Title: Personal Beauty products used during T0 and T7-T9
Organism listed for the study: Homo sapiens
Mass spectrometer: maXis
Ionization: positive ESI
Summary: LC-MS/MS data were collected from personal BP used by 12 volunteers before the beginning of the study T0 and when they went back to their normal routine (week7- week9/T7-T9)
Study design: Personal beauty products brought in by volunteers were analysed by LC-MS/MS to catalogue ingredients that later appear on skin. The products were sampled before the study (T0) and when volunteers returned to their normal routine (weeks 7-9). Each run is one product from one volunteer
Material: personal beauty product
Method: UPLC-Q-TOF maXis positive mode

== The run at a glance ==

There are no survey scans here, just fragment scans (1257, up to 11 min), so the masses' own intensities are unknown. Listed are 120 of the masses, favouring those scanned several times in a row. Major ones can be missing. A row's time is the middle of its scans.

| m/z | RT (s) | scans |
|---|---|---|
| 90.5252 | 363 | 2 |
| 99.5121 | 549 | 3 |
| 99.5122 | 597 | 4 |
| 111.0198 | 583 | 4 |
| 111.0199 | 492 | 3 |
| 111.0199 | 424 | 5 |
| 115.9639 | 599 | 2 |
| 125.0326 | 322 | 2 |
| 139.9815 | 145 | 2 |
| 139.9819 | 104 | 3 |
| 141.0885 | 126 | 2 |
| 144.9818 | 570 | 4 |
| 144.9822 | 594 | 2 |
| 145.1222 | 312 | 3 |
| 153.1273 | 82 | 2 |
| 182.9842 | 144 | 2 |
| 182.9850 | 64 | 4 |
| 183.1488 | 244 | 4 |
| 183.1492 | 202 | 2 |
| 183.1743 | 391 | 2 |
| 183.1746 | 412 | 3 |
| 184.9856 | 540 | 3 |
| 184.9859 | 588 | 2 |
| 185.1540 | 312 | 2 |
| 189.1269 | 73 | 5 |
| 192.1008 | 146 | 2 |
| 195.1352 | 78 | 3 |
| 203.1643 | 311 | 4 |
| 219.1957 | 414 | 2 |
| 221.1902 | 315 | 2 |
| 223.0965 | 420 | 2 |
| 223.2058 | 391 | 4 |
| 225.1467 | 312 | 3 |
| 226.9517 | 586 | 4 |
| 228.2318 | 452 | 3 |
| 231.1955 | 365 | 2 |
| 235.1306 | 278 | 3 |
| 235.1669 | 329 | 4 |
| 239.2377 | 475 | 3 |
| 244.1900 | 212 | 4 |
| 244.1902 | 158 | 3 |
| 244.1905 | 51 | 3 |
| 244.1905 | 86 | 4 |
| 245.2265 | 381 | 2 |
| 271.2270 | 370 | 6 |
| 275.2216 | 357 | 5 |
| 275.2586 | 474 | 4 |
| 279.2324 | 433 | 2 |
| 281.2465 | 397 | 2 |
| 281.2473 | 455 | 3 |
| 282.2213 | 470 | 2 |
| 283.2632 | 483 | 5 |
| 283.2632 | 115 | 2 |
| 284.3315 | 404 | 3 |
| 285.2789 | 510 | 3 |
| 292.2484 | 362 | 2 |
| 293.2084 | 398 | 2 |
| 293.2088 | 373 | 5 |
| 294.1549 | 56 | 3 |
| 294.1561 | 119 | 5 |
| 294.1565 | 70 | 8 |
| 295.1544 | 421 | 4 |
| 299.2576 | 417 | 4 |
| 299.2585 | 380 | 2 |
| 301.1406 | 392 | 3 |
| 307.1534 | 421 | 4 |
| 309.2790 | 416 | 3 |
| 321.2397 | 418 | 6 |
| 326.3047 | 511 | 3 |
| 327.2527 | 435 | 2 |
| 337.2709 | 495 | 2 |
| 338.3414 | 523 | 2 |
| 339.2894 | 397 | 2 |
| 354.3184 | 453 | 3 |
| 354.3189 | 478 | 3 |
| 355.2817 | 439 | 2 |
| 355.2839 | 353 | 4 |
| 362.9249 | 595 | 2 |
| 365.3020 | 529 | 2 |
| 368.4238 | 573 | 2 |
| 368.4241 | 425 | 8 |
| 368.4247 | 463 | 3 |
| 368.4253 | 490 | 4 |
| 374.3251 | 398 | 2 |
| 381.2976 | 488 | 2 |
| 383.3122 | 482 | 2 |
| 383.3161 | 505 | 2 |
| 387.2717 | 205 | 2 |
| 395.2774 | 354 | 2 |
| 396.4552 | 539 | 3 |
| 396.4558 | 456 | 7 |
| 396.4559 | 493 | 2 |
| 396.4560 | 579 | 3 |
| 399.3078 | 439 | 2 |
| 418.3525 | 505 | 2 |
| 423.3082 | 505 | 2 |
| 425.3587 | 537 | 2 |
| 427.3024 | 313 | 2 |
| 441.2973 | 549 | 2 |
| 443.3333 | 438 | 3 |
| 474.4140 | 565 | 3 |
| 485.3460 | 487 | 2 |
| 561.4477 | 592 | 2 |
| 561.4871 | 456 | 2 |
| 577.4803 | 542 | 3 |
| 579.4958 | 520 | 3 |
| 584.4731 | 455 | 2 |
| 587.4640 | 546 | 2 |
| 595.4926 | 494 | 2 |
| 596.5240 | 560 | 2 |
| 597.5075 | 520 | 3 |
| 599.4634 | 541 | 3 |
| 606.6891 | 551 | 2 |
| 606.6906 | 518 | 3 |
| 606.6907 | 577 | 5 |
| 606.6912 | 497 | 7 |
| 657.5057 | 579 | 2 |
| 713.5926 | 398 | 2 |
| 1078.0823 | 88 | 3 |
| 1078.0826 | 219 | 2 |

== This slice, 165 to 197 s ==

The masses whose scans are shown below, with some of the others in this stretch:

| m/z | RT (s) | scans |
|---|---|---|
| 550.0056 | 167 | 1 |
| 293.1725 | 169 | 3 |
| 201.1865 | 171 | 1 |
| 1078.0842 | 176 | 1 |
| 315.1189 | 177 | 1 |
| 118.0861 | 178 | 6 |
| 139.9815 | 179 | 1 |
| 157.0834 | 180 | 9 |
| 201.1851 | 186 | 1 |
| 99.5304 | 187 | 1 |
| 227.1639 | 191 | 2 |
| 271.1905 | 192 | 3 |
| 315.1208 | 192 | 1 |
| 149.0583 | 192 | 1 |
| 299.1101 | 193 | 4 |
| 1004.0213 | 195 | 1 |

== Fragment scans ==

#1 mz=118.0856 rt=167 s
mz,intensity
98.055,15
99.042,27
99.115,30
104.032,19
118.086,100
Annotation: Best ion formula, uncertain: C5H12NO2+. A better scan would help confirm this.

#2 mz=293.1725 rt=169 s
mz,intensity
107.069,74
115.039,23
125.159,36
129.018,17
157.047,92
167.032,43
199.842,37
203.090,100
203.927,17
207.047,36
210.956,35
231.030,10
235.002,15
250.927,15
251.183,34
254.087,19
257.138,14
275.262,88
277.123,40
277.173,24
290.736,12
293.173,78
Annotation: Best ion formula, uncertain: C15H26NaO4+. This ion alone may not settle the call. Much of the strong signal is not assigned to this ion.

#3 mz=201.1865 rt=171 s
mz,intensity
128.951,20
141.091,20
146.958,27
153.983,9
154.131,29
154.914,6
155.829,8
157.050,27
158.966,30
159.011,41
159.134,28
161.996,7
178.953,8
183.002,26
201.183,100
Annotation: Best ion formula, uncertain: C12H25O2+. A better scan would help confirm this. Much of the strong signal is not assigned to this ion.

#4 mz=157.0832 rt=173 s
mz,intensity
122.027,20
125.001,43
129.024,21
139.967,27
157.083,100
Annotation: Best ion formula, uncertain: C6H14NaO3+. This ion alone may not settle the call.

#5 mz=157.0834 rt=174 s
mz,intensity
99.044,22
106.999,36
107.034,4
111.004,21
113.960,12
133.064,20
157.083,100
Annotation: Best ion formula, uncertain: C6H14NaO3+. This ion alone may not settle the call.

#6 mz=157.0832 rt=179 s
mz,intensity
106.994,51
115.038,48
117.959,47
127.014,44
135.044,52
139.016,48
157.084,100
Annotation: Best ion formula, uncertain: C6H14NaO3+. This ion alone may not settle the call. Much of the strong signal is not assigned to this ion.

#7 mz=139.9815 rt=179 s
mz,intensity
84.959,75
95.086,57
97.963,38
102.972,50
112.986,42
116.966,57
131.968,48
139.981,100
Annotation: Reads as inorganic or metal-containing ion. A better scan would help confirm this. Estimated probability 0.55.

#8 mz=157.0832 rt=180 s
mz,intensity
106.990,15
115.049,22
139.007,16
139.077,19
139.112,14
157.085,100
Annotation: Best ion formula, uncertain: C6H14NaO3+. This ion alone may not settle the call.

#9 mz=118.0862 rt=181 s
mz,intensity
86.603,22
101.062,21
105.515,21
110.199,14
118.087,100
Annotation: Best ion formula, uncertain: C5H12NO2+. A better scan would help confirm this.

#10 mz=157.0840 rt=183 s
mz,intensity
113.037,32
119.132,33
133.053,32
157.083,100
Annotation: The ion is C6H14NaO3+. This ion alone may not settle the call.

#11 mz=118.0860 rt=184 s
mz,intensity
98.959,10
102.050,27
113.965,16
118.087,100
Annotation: Best ion formula, uncertain: C5H12NO2+.

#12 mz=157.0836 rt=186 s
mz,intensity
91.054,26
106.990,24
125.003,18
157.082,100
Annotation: Best ion formula, uncertain: C6H14NaO3+. This ion alone may not settle the call.

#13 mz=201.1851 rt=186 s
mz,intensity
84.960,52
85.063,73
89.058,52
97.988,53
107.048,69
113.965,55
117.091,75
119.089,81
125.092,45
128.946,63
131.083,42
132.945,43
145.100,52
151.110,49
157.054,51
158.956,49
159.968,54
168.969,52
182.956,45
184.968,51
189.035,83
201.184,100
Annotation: Best ion formula, uncertain: C12H25O2+. Much of the strong signal is not assigned to this ion.

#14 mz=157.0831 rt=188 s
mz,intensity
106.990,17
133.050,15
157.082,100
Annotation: Best ion formula, uncertain: C6H14NaO3+. This ion alone may not settle the call.

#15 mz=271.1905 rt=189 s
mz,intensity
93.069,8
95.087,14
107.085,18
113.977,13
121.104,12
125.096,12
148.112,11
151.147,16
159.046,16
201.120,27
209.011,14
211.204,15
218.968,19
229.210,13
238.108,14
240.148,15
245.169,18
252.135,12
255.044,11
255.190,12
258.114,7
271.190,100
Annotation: Best ion formula, uncertain: C15H27O4+. This ion alone may not settle the call. Much of the strong signal is not assigned to this ion.

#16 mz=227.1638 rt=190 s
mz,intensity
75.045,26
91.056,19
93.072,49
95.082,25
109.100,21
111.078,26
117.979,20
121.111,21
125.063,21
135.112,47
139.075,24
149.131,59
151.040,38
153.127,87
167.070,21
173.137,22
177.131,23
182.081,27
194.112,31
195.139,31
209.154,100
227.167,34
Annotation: Ion C13H23O3+, likely [M+H]+ of C13H22O3; structure open. Much of the strong signal is not assigned to this ion.

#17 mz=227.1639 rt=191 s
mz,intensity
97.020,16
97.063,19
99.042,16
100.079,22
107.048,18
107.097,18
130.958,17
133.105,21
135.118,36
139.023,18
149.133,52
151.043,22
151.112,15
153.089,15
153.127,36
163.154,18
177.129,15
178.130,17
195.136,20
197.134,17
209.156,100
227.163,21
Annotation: Best ion formula, uncertain: C13H23O3+.

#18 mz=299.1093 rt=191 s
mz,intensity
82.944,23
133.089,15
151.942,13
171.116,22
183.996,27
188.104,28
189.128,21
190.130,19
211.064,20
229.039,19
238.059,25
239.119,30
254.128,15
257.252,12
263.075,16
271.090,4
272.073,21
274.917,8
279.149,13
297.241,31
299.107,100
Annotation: Best ion formula, uncertain: C12H20NaO7+. A better scan would help confirm this. Much of the strong signal is not assigned to this ion.

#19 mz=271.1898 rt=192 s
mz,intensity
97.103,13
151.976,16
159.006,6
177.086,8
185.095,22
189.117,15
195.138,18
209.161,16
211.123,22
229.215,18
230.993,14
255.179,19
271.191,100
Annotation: Best ion formula, uncertain: C15H27O4+. This ion alone may not settle the call.

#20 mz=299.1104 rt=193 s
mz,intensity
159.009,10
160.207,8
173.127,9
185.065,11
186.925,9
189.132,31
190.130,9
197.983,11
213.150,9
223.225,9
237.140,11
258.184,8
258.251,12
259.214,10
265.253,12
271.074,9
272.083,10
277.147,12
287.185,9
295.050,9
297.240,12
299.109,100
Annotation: Best ion formula, uncertain: C12H20NaO7+. A better scan would help confirm this.

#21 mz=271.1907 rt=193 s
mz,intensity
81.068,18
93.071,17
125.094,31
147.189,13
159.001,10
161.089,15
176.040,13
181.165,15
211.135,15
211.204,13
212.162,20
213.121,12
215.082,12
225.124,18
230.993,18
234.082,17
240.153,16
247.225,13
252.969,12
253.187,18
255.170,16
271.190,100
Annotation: Best ion formula, uncertain: C15H27O4+. This ion alone may not settle the call. Much of the strong signal is not assigned to this ion.

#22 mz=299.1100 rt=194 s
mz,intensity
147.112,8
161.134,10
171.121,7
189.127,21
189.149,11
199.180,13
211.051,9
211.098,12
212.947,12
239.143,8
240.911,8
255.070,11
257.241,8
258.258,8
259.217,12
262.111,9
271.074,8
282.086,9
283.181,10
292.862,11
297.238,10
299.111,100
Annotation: The ion is C12H20NaO7+. This ion alone may not settle the call.

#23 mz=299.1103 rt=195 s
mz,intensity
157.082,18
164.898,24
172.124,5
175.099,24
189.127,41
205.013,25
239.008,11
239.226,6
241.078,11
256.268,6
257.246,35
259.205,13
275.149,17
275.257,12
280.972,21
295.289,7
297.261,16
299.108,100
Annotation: The ion is C12H20NaO7+. This ion alone may not settle the call. Much of the strong signal is not assigned to this ion.

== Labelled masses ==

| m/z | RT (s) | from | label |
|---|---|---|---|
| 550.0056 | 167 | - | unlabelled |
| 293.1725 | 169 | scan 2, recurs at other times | tentatively C15H26NaO4+ (the spectrum may be mixed) (perhaps background, or a peak's tail) |
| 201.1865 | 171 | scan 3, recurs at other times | tentatively C12H25O2+ (the spectrum may be mixed) (perhaps background, or a peak's tail) |
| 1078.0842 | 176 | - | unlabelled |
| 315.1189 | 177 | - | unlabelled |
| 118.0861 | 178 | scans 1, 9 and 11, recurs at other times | tentatively C5H12NO2+ (perhaps background, or a peak's tail) |
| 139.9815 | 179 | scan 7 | probably an inorganic or metal-containing ion |
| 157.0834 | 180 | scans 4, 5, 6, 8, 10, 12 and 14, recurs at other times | tentatively C6H14NaO3+ (perhaps background, or a peak's tail) |
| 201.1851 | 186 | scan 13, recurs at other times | tentatively C12H25O2+ (the spectrum may be mixed) (perhaps background, or a peak's tail) |
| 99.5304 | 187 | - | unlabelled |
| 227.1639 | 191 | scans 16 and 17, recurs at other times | probably C13H22O3 [M+H]+ (the spectrum may be mixed) (perhaps background, or a peak's tail) |
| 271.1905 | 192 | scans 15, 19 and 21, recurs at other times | tentatively C15H27O4+ (the spectrum may be mixed) (perhaps background, or a peak's tail) |
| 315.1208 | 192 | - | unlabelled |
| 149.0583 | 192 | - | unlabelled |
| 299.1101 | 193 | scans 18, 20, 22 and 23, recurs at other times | tentatively C12H20NaO7+ (the spectrum may be mixed) (perhaps background, or a peak's tail) |
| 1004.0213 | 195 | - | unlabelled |